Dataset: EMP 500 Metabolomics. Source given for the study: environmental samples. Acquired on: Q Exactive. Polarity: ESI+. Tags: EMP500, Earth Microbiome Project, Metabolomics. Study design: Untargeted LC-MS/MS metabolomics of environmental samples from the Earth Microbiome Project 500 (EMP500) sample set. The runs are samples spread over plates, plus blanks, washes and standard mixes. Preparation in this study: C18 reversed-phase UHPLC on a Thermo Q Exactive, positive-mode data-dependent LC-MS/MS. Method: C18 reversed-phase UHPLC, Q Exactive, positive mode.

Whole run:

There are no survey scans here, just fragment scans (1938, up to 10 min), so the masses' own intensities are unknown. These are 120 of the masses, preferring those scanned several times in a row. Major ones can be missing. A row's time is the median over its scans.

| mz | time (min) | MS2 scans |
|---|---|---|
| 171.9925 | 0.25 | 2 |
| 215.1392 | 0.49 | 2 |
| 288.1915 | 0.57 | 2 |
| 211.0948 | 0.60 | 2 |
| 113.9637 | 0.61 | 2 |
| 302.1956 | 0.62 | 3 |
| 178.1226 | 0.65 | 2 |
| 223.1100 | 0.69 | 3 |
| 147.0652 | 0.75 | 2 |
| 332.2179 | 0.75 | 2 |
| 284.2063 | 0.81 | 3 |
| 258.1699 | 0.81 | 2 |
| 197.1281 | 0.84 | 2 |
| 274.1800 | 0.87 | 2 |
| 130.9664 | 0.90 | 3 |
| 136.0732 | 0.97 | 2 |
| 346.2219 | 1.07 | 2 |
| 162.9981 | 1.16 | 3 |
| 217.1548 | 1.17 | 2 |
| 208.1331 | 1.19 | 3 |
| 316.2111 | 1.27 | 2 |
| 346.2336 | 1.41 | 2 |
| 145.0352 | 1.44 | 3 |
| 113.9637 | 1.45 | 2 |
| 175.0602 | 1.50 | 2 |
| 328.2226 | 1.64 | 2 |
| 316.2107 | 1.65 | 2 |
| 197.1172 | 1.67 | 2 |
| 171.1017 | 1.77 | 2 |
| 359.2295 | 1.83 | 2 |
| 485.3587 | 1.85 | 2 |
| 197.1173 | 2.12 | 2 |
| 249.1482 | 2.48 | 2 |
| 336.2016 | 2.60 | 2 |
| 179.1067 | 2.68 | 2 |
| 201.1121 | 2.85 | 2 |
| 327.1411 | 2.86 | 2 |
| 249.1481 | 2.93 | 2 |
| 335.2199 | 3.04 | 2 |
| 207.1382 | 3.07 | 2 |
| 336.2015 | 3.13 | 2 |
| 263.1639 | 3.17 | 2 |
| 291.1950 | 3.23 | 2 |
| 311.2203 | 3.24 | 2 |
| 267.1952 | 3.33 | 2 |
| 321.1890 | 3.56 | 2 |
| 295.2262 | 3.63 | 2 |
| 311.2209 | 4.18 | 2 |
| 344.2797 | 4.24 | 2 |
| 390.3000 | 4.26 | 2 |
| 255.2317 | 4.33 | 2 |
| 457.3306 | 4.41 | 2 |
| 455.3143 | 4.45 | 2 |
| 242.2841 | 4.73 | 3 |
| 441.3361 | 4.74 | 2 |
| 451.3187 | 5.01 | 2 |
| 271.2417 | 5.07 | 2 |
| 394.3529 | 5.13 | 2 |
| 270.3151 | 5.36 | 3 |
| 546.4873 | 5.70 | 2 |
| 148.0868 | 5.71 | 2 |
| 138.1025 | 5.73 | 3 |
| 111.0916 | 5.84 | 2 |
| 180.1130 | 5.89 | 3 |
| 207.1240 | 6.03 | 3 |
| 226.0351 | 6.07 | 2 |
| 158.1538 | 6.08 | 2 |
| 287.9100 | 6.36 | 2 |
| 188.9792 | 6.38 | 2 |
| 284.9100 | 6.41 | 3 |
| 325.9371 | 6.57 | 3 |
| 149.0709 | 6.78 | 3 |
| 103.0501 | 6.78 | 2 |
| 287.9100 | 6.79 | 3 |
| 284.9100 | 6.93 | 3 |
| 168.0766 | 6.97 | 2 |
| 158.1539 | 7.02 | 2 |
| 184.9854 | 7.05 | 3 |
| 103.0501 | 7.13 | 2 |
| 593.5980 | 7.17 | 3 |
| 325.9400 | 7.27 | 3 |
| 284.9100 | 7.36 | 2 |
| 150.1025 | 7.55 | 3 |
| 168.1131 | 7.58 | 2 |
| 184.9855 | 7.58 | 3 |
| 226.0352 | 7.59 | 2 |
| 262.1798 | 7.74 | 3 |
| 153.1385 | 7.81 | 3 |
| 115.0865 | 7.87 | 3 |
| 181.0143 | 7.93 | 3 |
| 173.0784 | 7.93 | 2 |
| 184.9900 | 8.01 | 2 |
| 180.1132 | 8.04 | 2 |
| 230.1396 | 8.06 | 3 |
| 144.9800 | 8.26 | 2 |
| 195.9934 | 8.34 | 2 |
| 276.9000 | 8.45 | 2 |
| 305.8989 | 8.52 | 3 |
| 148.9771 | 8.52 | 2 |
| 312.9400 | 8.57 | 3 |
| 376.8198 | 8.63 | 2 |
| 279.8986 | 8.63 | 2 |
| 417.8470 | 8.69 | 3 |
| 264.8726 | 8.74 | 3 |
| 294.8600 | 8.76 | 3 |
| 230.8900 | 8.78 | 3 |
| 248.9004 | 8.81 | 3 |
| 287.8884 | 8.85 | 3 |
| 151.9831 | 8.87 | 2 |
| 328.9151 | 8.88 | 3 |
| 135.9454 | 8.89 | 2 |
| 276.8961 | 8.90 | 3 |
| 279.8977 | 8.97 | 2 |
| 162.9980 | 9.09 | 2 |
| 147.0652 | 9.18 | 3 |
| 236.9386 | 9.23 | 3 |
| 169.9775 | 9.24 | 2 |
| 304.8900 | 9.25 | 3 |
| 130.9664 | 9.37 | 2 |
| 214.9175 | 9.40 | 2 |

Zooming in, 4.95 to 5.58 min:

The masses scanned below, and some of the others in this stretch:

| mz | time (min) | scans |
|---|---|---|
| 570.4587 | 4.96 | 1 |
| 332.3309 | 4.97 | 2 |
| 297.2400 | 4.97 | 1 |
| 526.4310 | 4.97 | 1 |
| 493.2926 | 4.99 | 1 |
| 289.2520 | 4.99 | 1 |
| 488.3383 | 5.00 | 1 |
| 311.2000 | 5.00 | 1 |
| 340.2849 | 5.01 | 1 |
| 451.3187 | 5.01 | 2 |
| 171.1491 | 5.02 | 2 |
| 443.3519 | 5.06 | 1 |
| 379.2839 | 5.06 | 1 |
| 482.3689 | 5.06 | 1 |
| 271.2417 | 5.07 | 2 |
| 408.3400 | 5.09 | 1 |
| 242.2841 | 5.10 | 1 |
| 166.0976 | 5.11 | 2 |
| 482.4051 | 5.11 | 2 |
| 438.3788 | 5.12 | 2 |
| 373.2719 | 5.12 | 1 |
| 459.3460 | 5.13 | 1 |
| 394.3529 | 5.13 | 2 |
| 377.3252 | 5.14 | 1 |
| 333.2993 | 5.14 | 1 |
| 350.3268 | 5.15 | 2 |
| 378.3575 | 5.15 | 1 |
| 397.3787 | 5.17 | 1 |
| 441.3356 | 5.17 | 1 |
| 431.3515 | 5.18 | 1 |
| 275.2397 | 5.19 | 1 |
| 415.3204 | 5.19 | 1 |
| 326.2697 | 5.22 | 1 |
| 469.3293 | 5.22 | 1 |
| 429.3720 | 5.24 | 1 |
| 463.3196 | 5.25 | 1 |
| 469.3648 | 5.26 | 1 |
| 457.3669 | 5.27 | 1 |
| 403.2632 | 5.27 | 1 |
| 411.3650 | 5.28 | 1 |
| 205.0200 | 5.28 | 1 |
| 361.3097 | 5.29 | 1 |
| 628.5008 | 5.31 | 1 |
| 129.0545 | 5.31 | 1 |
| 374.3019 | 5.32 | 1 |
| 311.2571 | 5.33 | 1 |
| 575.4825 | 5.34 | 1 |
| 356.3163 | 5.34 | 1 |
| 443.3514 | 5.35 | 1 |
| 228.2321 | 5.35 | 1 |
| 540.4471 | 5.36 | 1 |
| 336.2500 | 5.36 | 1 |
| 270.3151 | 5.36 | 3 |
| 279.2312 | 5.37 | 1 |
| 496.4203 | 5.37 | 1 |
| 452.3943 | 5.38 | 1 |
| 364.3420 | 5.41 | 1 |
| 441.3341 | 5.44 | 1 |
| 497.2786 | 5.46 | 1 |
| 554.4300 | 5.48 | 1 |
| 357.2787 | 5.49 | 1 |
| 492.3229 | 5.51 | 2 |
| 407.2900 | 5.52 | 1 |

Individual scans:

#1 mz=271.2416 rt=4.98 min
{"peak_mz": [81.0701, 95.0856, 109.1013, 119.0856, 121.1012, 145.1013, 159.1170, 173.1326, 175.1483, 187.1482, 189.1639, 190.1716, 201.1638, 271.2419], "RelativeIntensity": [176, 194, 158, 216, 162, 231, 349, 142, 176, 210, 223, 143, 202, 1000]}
The ion is C20H31+. Estimated probability 1.00.
Annotated peaks:
  m/z 81.0701 C6H9+ loss of C14H22
  m/z 95.0856 C7H11+ loss of C13H20
  m/z 109.1013 C8H13+ loss of C12H18
  m/z 119.0856 C9H11+ loss of C11H20
  m/z 121.1012 C9H13+ loss of C11H18
  m/z 145.1013 C11H13+ loss of C9H18
  m/z 159.1170 C12H15+ loss of C8H16
  m/z 173.1326 C13H17+ loss of C7H14
  m/z 175.1483 C13H19+ loss of C7H12
  m/z 187.1482 C14H19+ loss of C6H12
  m/z 189.1639 C14H21+ loss of C6H10
  m/z 190.1716 C14H22+•
  m/z 201.1638 C15H21+ loss of C5H10
  m/z 271.2419 precursor

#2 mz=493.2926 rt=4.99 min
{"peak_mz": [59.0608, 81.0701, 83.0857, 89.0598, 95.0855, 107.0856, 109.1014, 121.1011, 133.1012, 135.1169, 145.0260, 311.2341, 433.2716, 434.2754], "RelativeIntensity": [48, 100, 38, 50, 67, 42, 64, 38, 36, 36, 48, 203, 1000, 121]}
Best ion formula, uncertain: C29H42NaO5+. Estimated probability 0.70.
Annotated peaks:
  m/z 81.0701 C6H9+
  m/z 95.0855 C7H11+
  m/z 107.0856 C8H11+
  m/z 109.1014 C8H13+
  m/z 145.0260 C7H6NaO2+
  m/z 311.2341 C20H32NaO+ loss of C9H10O4
  m/z 433.2716 C27H38NaO3+ loss of C2H4O2

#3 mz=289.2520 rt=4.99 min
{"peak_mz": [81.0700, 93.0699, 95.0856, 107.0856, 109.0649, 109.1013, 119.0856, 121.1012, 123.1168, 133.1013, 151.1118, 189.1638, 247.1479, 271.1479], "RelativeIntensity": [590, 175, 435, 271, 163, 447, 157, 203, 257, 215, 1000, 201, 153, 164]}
The ion is C20H33O+. Estimated probability 1.00.
Annotated peaks:
  m/z 81.0700 C6H9+
  m/z 93.0699 C7H9+ loss of C13H24O
  m/z 95.0856 C7H11+ loss of C13H22O
  m/z 107.0856 C8H11+ loss of C12H22O
  m/z 109.0649 C7H9O+ loss of C13H24
  m/z 109.1013 C8H13+ loss of C12H20O
  m/z 119.0856 C9H11+ loss of C11H22O
  m/z 121.1012 C9H13+ loss of C11H20O
  m/z 123.1168 C9H15+ loss of C11H18O
  m/z 133.1013 C10H13+ loss of C10H20O
  m/z 151.1118 C10H15O+ loss of C10H18
  m/z 189.1638 C14H21+ loss of C6H12O

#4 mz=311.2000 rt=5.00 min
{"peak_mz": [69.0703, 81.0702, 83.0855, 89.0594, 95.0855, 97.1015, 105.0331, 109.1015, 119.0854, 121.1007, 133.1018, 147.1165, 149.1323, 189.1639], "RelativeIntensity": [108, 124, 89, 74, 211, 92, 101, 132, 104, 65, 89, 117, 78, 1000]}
Likely formula C21H26O2 ([M+H]+, ion C21H27O2+). Estimated probability 0.79.
Annotated peaks:
  m/z 69.0703 C5H9+
  m/z 81.0702 C6H9+
  m/z 83.0855 C6H11+
  m/z 95.0855 C7H11+
  m/z 97.1015 C7H13+
  m/z 105.0331 C7H5O+
  m/z 109.1015 C8H13+
  m/z 119.0854 C9H11+ loss of C12H16O2
  m/z 121.1007 C9H13+ loss of C12H14O2
  m/z 133.1018 C10H13+ loss of C11H14O2
  m/z 147.1165 C11H15+ loss of C10H12O2
  m/z 149.1323 C11H17+ loss of C10H10O2
  m/z 189.1639 C14H21+ loss of C7H6O2

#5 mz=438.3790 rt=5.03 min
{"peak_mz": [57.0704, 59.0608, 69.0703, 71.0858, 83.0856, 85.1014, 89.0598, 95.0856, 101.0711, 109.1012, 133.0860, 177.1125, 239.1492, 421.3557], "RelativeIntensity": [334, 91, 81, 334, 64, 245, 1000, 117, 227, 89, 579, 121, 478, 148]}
Likely formula C23H48O6 ([M+NH4]+, ion C23H52NO6+). Estimated probability 0.95. Class: Organooxygen compounds.
Annotated peaks:
  m/z 57.0704 C4H9+
  m/z 69.0703 C5H9+
  m/z 71.0858 C5H11+
  m/z 83.0856 C6H11+
  m/z 85.1014 C6H13+
  m/z 95.0856 C7H11+
  m/z 109.1012 C8H13+
  m/z 239.1492 C10H23O6+ loss of C13H29N

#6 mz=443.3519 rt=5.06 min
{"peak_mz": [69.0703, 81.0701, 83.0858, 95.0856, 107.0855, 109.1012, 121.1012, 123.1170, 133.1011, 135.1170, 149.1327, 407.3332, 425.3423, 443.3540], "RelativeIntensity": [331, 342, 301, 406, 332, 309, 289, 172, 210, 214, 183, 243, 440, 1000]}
Level 3: related to the [M+H-2H2O]+ ion of Protopanaxatriol, CC(C)=CCCC(C)(O)C1CCC2(C)C1C(O)CC1C3(C)CCC(O)C(C)(C)C3C(O)CC12C, with +O -CH2 (+1.9793 Da). Ion formula C29H47O3+. The link is tentative.
Annotated peaks:
  m/z 69.0703 C5H9+
  m/z 81.0701 C6H9+
  m/z 83.0858 C6H11+
  m/z 95.0856 C7H11+
  m/z 107.0855 C8H11+
  m/z 109.1012 C8H13+
  m/z 121.1012 C9H13+
  m/z 123.1170 C9H15+
  m/z 133.1011 C10H13+
  m/z 135.1170 C10H15+
  m/z 149.1327 C11H17+
  m/z 407.3332 C29H43O+ loss of 2 H2O
  m/z 425.3423 C29H45O2+ loss of H2O
  m/z 443.3540 precursor

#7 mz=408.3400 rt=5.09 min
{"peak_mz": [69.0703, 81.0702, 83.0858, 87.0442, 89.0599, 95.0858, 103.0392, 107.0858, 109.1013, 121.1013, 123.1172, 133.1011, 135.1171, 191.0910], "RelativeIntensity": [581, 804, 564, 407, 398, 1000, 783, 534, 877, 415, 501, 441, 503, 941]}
By mass alone: 135.1171 C10H15+, 133.1011 C10H13+, 123.1172 C9H15+, 121.1013 C9H13+, 109.1013 C8H13+, 107.0858 C8H11+, 103.0392 C4H7O3+, 95.0858 C7H11+, 89.0599 C4H9O2+, 87.0442 C4H7O2+, 83.0858 C6H11+, 81.0702 C6H9+, 69.0703 C5H9+.

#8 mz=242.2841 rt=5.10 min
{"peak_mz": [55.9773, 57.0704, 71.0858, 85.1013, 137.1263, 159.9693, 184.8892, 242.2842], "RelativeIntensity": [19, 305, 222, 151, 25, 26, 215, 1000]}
The ion is C16H36N+. Estimated probability 1.00. Class: Organonitrogen compounds.
Annotated peaks:
  m/z 57.0704 C4H9+ loss of C12H27N
  m/z 71.0858 C5H11+ loss of C11H25N
  m/z 85.1013 C6H13+ loss of C10H23N
  m/z 242.2842 precursor

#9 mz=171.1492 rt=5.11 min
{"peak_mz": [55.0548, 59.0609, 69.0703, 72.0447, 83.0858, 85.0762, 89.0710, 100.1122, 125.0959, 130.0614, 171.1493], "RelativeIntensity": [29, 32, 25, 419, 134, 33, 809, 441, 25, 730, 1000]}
Likely formula C9H18N2O ([M+H]+, ion C9H19N2O+). Estimated probability 0.93.
Annotated peaks:
  m/z 72.0447 C3H6NO+ loss of C6H13N
  m/z 83.0858 C6H11+ loss of C3H8N2O
  m/z 85.0762 C4H9N2+ loss of C5H10O
  m/z 89.0710 C3H9N2O+ loss of C6H10
  m/z 100.1122 C6H14N+ loss of C3H5NO
  m/z 171.1493 precursor

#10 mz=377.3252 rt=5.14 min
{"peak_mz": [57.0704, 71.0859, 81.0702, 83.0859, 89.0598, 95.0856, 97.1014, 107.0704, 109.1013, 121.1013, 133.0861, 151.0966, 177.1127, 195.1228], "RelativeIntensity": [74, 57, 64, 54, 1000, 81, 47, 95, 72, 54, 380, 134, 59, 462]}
[M+H]+ of C21H44O5; a weak lead is 2-[2-[2-(2-tridecoxyethoxy)ethoxy]ethoxy]ethanol, CCCCCCCCCCCCCOCCOCCOCCOCCO or something close to it. Estimated probability 0.60. Class: Organooxygen compounds.
Annotated peaks:
  m/z 57.0704 C4H9+
  m/z 71.0859 C5H11+
  m/z 81.0702 C6H9+
  m/z 83.0859 C6H11+
  m/z 95.0856 C7H11+
  m/z 97.1014 C7H13+
  m/z 107.0704 C4H11O3+
  m/z 109.1013 C8H13+
  m/z 121.1013 C9H13+
  m/z 151.0966 C6H15O4+
  m/z 195.1228 C8H19O5+ loss of C13H26

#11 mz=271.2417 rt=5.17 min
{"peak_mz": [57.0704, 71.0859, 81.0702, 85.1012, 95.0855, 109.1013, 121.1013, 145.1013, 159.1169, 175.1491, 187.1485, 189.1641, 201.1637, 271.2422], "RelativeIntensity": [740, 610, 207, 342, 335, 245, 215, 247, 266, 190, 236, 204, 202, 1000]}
The ion is C20H31+. Estimated probability 1.00.
Annotated peaks:
  m/z 57.0704 C4H9+
  m/z 71.0859 C5H11+
  m/z 81.0702 C6H9+ loss of C14H22
  m/z 85.1012 C6H13+ loss of C14H18
  m/z 95.0855 C7H11+ loss of C13H20
  m/z 109.1013 C8H13+ loss of C12H18
  m/z 121.1013 C9H13+ loss of C11H18
  m/z 145.1013 C11H13+ loss of C9H18
  m/z 159.1169 C12H15+ loss of C8H16
  m/z 175.1491 C13H19+ loss of C7H12
  m/z 187.1485 C14H19+ loss of C6H12
  m/z 189.1641 C14H21+ loss of C6H10
  m/z 201.1637 C15H21+ loss of C5H10
  m/z 271.2422 precursor

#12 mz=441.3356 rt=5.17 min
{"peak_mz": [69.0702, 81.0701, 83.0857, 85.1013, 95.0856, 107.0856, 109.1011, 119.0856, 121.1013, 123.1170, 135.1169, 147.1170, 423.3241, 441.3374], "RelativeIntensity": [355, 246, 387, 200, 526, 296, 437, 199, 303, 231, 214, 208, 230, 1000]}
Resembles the [M+H-H2O]+ spectrum of enoxolone (CC1(C(=O)O)CCC2(C)CCC3(C)C(=CC(=O)C4C5(C)CCC(O)C(C)(C)C5CCC43C)C2C1, m/z 453.3363); the precursor differs by -C. That gives C29H45O3+. The formula is firmer than the structure.
Annotated peaks:
  m/z 69.0702 C5H9+
  m/z 81.0701 C6H9+
  m/z 83.0857 C6H11+
  m/z 95.0856 C7H11+
  m/z 107.0856 C8H11+
  m/z 109.1011 C8H13+
  m/z 119.0856 C9H11+
  m/z 121.1013 C9H13+
  m/z 123.1170 C9H15+
  m/z 135.1169 C10H15+
  m/z 147.1170 C11H15+
  m/z 441.3374 precursor

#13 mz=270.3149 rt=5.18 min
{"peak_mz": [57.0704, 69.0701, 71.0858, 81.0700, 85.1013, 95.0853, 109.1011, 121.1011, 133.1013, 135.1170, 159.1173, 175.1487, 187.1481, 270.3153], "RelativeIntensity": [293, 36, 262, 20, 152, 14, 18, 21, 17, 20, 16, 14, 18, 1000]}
The ion is C18H40N+. Estimated probability 1.00. Class: Organonitrogen compounds.
Annotated peaks:
  m/z 57.0704 C4H9+
  m/z 69.0701 C5H9+
  m/z 71.0858 C5H11+ loss of C13H29N
  m/z 85.1013 C6H13+ loss of C12H27N
  m/z 270.3153 precursor

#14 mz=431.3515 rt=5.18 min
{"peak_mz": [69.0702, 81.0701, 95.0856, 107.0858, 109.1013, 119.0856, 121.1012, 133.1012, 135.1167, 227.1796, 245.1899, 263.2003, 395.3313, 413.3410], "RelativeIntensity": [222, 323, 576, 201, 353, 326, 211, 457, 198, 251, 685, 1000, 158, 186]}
The ion is C28H47O3+. Estimated probability 0.98.
Annotated peaks:
  m/z 69.0702 C5H9+
  m/z 81.0701 C6H9+
  m/z 95.0856 C7H11+
  m/z 107.0858 C8H11+
  m/z 109.1013 C8H13+
  m/z 119.0856 C9H11+
  m/z 121.1012 C9H13+
  m/z 133.1012 C10H13+
  m/z 135.1167 C10H15+
  m/z 227.1796 C17H23+
  m/z 245.1899 C17H25O+ loss of C11H22O2
  m/z 263.2003 C17H27O2+ loss of C11H20O
  m/z 395.3313 C28H43O+ loss of 2 H2O
  m/z 413.3410 C28H45O2+ loss of H2O

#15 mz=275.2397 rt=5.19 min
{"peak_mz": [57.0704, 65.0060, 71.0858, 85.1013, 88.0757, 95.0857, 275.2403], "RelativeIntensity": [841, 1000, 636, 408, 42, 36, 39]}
Likely formula C16H34OS ([M+H]+, ion C16H35OS+). Estimated probability 0.96.
Annotated peaks:
  m/z 57.0704 C4H9+
  m/z 65.0060 CH5OS+
  m/z 71.0858 C5H11+
  m/z 85.1013 C6H13+ loss of C10H22OS
  m/z 275.2403 precursor
Structure candidates for C16H34OS [M+H]+, most likely first:
  1-methylsulfinylpentadecane, CCCCCCCCCCCCCCCS(C)=O 36%
  something else 64%

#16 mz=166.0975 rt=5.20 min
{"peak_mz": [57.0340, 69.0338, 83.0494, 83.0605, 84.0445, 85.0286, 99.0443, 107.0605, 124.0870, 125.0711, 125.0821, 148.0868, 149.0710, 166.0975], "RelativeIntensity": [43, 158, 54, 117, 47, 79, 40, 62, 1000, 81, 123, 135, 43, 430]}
Likely formula C8H11N3O ([M+H]+, ion C8H12N3O+). Estimated probability 0.85.
Annotated peaks:
  m/z 57.0340 C3H5O+ loss of C5H7N3
  m/z 69.0338 C4H5O+ loss of C4H7N3
  m/z 83.0494 C5H7O+ loss of C3H5N3
  m/z 83.0605 C4H7N2+ loss of C4H5NO
  m/z 84.0445 C4H6NO+ loss of C4H6N2
  m/z 107.0605 C6H7N2+ loss of C2H5NO
  m/z 124.0870 C6H10N3+ loss of C2H2O
  m/z 125.0711 C6H9N2O+ loss of C2H3N
  m/z 148.0868 C8H10N3+ loss of H2O
  m/z 149.0710 C8H9N2O+ loss of NH3
  m/z 166.0975 precursor
Structure candidates for C8H11N3O [M+H]+, most likely first:
  N-(2,5-dimethylpyrimidin-4-yl)acetamide, CC(=O)Nc1nc(C)ncc1C (in silico) 9%
  CC(=O)Nc1cnc(C)nc1C (in silico) 4%
  CC(=O)Nc1nc(C)cnc1C (in silico) 4%
  something else 83%

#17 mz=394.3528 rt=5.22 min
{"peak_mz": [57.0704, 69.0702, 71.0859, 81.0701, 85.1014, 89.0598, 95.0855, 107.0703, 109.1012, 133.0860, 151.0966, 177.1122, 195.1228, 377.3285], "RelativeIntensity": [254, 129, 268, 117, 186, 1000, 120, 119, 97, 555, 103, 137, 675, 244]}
Comes out with scan 10, and together they fit one molecule, C21H44O5, as [M+H]+ there and [M+NH4]+ here. That would make the ion C21H48NO5+.
Annotated peaks:
  m/z 57.0704 C4H9+
  m/z 69.0702 C5H9+
  m/z 71.0859 C5H11+
  m/z 81.0701 C6H9+
  m/z 85.1014 C6H13+
  m/z 95.0855 C7H11+
  m/z 107.0703 C4H11O3+
  m/z 109.1012 C8H13+
  m/z 151.0966 C6H15O4+
  m/z 195.1228 C8H19O5+ loss of C13H29N

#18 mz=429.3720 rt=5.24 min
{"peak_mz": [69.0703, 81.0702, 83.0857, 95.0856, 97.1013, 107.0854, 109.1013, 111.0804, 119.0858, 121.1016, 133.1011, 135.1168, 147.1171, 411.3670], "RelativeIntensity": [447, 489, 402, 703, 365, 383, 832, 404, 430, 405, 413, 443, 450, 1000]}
Likely formula C29H48O2 ([M+H]+, ion C29H49O2+). Estimated probability 0.93. Class: Steroids and steroid derivatives.
Annotated peaks:
  m/z 69.0703 C5H9+
  m/z 81.0702 C6H9+
  m/z 83.0857 C6H11+
  m/z 95.0856 C7H11+
  m/z 97.1013 C7H13+
  m/z 107.0854 C8H11+
  m/z 109.1013 C8H13+
  m/z 111.0804 C7H11O+
  m/z 119.0858 C9H11+
  m/z 121.1016 C9H13+
  m/z 133.1011 C10H13+
  m/z 135.1168 C10H15+
  m/z 147.1171 C11H15+
Structure candidates for C29H48O2 [M+H]+, most likely first:
  CCC(CCC(C)C1CCC2C3C(=O)C=C4CC(O)CCC4(C)C3CCC12C)C(C)C 46%
  Stigmastane-3,6-dione, CCC(CCC(C)C1CCC2C3CC(=O)C4CC(=O)CCC4(C)C3CCC12C)C(C)C 8%
  CCC(CCC(C)C1CCC2C3C(C=O)=C4CC(O)CCC4(C)C3CCC12C)C(C)C 4%
  CCC(CCC(C)C1CCC2C3C(=O)C(=O)C4CCCCC4(C)C3CCC12C)C(C)C 3%
  something else 39%

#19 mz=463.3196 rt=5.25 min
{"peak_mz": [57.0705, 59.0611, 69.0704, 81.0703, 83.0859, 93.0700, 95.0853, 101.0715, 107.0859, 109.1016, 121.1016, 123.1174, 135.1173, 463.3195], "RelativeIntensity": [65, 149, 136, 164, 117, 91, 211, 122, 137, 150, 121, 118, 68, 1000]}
Best ion formula, uncertain: C29H44NaO3+. This ion alone may not settle the call. Estimated probability 0.60.
Annotated peaks:
  m/z 57.0705 C4H9+
  m/z 69.0704 C5H9+
  m/z 81.0703 C6H9+
  m/z 83.0859 C6H11+
  m/z 93.0700 C7H9+
  m/z 95.0853 C7H11+
  m/z 107.0859 C8H11+
  m/z 109.1016 C8H13+
  m/z 121.1016 C9H13+
  m/z 123.1174 C9H15+
  m/z 135.1173 C10H15+
  m/z 463.3195 precursor

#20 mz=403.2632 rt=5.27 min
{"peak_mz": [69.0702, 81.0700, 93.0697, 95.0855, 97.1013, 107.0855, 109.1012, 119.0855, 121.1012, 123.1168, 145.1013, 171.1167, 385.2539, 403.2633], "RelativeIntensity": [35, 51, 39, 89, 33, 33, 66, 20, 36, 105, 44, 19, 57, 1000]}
Best ion formula, uncertain: C28H35O2+. Estimated probability 0.61.
Annotated peaks:
  m/z 69.0702 C5H9+
  m/z 81.0700 C6H9+
  m/z 93.0697 C7H9+
  m/z 95.0855 C7H11+
  m/z 97.1013 C7H13+
  m/z 107.0855 C8H11+
  m/z 109.1012 C8H13+
  m/z 119.0855 C9H11+
  m/z 121.1012 C9H13+
  m/z 123.1168 C9H15+
  m/z 145.1013 C11H13+
  m/z 171.1167 C13H15+
  m/z 385.2539 C28H33O+ loss of H2O
  m/z 403.2633 precursor

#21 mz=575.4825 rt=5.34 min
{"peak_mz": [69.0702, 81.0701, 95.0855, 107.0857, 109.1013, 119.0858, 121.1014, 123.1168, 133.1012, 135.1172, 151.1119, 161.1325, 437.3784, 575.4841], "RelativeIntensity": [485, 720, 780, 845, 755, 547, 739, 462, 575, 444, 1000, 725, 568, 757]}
The ion is best explained as C40H63O2+.
Annotated peaks:
  m/z 69.0702 C5H9+
  m/z 81.0701 C6H9+
  m/z 95.0855 C7H11+
  m/z 107.0857 C8H11+
  m/z 109.1013 C8H13+
  m/z 119.0858 C9H11+
  m/z 121.1014 C9H13+
  m/z 123.1168 C9H15+
  m/z 133.1012 C10H13+
  m/z 135.1172 C10H15+
  m/z 151.1119 C10H15O+
  m/z 161.1325 C12H17+
  m/z 437.3784 C31H49O+ loss of C9H14O
  m/z 575.4841 precursor

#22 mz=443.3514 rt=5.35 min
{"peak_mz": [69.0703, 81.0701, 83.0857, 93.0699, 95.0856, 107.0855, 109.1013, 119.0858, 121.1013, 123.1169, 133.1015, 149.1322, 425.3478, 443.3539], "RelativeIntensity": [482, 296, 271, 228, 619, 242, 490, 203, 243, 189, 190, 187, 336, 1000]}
Level 3: related to the [M+H-H2O]+ ion of Panaxatriol, CC1(C)CCCC(C)(C2CCC3(C)C2C(O)CC2C4(C)CCC(O)C(C)(C)C4C(O)CC23C)O1, with -CH4 (-16.0313 Da). Ion formula C29H47O3+. Treat the relationship as a lead only.
Annotated peaks:
  m/z 69.0703 C5H9+
  m/z 81.0701 C6H9+
  m/z 83.0857 C6H11+
  m/z 93.0699 C7H9+
  m/z 95.0856 C7H11+
  m/z 107.0855 C8H11+
  m/z 109.1013 C8H13+
  m/z 119.0858 C9H11+
  m/z 121.1013 C9H13+
  m/z 123.1169 C9H15+
  m/z 133.1015 C10H13+
  m/z 149.1322 C11H17+
  m/z 443.3539 precursor

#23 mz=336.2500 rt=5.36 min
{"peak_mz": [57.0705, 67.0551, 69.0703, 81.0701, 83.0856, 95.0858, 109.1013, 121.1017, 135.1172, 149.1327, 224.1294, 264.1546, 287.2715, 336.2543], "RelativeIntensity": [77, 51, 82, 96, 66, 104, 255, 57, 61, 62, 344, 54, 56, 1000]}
By mass alone: 135.1172 C10H15+, 121.1017 C9H13+, 109.1013 C8H13+, 95.0858 C7H11+, 83.0856 C6H11+, 81.0701 C6H9+, 69.0703 C5H9+, 67.0551 C5H7+, 57.0705 C4H9+.

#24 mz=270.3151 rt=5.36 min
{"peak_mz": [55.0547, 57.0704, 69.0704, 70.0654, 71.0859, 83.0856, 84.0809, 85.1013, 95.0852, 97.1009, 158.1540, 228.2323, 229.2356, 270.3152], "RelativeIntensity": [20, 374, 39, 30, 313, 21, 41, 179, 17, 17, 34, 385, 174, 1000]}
The ion is C18H40N+. Estimated probability 1.00. Class: Organonitrogen compounds.
Annotated peaks:
  m/z 55.0547 C4H7+
  m/z 57.0704 C4H9+
  m/z 69.0704 C5H9+
  m/z 71.0859 C5H11+ loss of C13H29N
  m/z 83.0856 C6H11+
  m/z 85.1013 C6H13+ loss of C12H27N
  m/z 97.1009 C7H13+
  m/z 270.3152 precursor

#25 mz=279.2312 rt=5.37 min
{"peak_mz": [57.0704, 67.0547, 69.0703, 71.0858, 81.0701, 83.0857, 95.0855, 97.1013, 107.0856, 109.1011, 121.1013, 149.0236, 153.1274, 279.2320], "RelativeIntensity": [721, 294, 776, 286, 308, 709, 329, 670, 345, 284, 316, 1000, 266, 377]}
The ion is C18H31O2+. Estimated probability 1.00. Class: Fatty Acyls.
Annotated peaks:
  m/z 57.0704 C4H9+
  m/z 67.0547 C5H7+
  m/z 69.0703 C5H9+
  m/z 71.0858 C5H11+
  m/z 81.0701 C6H9+ loss of C12H22O2
  m/z 83.0857 C6H11+ loss of C12H20O2
  m/z 95.0855 C7H11+ loss of C11H20O2
  m/z 97.1013 C7H13+ loss of C11H18O2
  m/z 107.0856 C8H11+ loss of C10H20O2
  m/z 109.1011 C8H13+ loss of C10H18O2
  m/z 121.1013 C9H13+ loss of C9H18O2
  m/z 153.1274 C10H17O+ loss of C8H14O
  m/z 279.2320 precursor

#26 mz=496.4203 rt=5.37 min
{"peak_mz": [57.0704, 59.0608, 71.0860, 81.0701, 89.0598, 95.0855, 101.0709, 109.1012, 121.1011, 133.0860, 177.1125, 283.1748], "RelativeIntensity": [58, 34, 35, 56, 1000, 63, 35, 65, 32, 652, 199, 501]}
Likely formula C26H54O7 ([M+NH4]+, ion C26H58NO7+). Estimated probability 0.90. Class: Organooxygen compounds.
Annotated peaks:
  m/z 57.0704 C4H9+
  m/z 81.0701 C6H9+
  m/z 95.0855 C7H11+
  m/z 109.1012 C8H13+
  m/z 283.1748 C12H27O7+

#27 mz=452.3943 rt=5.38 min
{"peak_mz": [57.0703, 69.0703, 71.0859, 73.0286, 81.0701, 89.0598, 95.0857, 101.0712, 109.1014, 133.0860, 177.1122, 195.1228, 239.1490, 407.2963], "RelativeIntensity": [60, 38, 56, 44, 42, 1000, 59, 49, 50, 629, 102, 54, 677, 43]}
Likely CCCCCCCCCCCCCCOCCOCCOCCOCCOCCO or a close isomer (C24H50O6, [M+NH4]+). Estimated probability 0.73. Class: Organooxygen compounds.
Annotated peaks:
  m/z 57.0703 C4H9+
  m/z 71.0859 C5H11+
  m/z 73.0286 C3H5O2+
  m/z 81.0701 C6H9+
  m/z 95.0857 C7H11+
  m/z 109.1014 C8H13+
  m/z 195.1228 C8H19O5+
  m/z 239.1490 C10H23O6+

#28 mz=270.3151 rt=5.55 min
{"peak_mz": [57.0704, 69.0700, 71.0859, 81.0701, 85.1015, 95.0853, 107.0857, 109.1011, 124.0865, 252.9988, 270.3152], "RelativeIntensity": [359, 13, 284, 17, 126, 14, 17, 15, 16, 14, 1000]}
The ion is C18H40N+. Estimated probability 1.00. Class: Organonitrogen compounds.
Annotated peaks:
  m/z 57.0704 C4H9+
  m/z 71.0859 C5H11+ loss of C13H29N
  m/z 85.1015 C6H13+ loss of C12H27N
  m/z 270.3152 precursor

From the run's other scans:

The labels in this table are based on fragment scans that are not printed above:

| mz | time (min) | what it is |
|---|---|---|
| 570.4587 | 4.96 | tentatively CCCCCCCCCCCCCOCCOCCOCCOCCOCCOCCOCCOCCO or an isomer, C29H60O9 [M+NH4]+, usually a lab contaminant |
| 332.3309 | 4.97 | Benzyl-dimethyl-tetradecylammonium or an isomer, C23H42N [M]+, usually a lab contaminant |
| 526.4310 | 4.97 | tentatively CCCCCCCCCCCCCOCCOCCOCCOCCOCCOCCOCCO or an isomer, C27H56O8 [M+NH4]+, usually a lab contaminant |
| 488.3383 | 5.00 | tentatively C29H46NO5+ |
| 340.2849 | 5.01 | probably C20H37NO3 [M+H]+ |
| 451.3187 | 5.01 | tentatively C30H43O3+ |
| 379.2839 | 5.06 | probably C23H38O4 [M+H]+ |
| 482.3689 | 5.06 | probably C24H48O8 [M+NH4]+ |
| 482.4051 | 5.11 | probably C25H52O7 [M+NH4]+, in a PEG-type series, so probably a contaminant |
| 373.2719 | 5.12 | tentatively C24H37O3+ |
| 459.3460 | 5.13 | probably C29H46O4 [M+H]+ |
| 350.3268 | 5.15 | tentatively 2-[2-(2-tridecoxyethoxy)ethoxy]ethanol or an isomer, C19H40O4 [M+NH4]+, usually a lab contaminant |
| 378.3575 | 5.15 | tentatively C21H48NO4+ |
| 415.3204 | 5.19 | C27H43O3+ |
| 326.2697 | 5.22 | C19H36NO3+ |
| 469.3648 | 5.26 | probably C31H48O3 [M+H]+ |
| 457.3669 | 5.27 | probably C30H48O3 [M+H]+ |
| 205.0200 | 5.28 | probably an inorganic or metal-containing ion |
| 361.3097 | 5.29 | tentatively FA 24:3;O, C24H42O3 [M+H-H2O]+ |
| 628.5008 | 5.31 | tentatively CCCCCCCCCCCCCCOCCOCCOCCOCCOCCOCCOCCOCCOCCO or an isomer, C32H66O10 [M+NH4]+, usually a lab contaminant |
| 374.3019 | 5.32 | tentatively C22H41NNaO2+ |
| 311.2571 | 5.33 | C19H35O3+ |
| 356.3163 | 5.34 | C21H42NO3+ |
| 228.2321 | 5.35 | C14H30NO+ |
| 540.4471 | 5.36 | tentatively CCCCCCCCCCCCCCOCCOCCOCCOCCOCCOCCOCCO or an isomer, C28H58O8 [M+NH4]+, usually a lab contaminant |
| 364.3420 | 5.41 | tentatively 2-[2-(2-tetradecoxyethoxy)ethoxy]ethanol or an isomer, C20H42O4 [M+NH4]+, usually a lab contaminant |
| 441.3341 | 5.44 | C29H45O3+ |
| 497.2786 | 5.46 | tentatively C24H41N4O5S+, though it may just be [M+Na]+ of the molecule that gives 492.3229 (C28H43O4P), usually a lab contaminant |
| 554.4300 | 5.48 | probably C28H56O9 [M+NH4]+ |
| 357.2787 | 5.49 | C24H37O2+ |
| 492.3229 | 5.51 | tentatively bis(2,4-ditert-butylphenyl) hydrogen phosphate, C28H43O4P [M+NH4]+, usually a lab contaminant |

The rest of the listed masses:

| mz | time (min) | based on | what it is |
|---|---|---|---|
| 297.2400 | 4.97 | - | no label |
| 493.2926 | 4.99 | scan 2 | tentatively C29H42NaO5+ |
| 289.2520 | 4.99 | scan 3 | C20H33O+ |
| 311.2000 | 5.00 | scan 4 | probably C21H26O2 [M+H]+ |
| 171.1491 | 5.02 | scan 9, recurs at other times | probably C9H18N2O [M+H]+ (perhaps background, or a peak's tail) |
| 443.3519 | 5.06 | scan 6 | C29H47O3+ |
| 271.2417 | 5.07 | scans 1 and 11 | C20H31+ |
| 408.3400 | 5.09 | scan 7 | no label |
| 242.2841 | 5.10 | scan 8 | C16H36N+ |
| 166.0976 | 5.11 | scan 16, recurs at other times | probably C8H11N3O [M+H]+ (perhaps background, or a peak's tail) |
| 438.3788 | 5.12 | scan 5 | probably C23H48O6 [M+NH4]+, in a PEG-type series, so probably a contaminant |
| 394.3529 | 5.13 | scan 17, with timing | probably [M+NH4]+ of the molecule that gives 377.3252 (C21H44O5), usually a lab contaminant |
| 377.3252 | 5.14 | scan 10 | tentatively 2-[2-[2-(2-tridecoxyethoxy)ethoxy]ethoxy]ethanol or an isomer, C21H44O5 [M+H]+, usually a lab contaminant |
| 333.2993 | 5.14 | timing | probably [M+H]+ of the molecule that gives 350.3268 (tentatively 2-[2-(2-tridecoxyethoxy)ethoxy]ethanol or an isomer), usually a lab contaminant |
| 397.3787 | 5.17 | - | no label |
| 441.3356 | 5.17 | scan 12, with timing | probably [M+H-H2O]+ of the molecule that gives 459.3460 (C29H46O4) |
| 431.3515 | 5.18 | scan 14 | C28H47O3+ |
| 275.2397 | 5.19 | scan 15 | probably C16H34OS [M+H]+ |
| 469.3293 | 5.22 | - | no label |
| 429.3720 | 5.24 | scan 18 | probably C29H48O2 [M+H]+ |
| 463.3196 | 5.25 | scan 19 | tentatively C29H44NaO3+ |
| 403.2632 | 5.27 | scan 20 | tentatively C28H35O2+ |
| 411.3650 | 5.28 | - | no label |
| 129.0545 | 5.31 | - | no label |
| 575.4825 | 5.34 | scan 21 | C40H63O2+ |
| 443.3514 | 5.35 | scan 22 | C29H47O3+ |
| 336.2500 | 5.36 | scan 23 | no label |
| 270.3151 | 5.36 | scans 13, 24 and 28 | C18H40N+ |
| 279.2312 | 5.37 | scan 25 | C18H31O2+ |
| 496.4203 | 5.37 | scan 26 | probably C26H54O7 [M+NH4]+, in a PEG-type series, so probably a contaminant |
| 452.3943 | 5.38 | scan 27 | likely CCCCCCCCCCCCCCOCCOCCOCCOCCOCCO or an isomer, C24H50O6 [M+NH4]+, usually a lab contaminant |
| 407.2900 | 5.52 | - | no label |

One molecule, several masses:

- At 5.13 min, 2 masses probably come from one molecule, C29H46O4: 459.3460 [M+H]+ and 441.3356 [M+H-H2O]+.
- At 5.14 min, 2 masses probably come from one molecule, tentatively 2-[2-[2-(2-tridecoxyethoxy)ethoxy]ethoxy]ethanol or an isomer (C21H44O5), usually a lab contaminant: 377.3252 [M+H]+ and 394.3529 [M+NH4]+.
- At 5.15 min, 2 masses probably come from one molecule, tentatively 2-[2-(2-tridecoxyethoxy)ethoxy]ethanol or an isomer (C19H40O4), usually a lab contaminant: 350.3268 [M+NH4]+ and 333.2993 [M+H]+.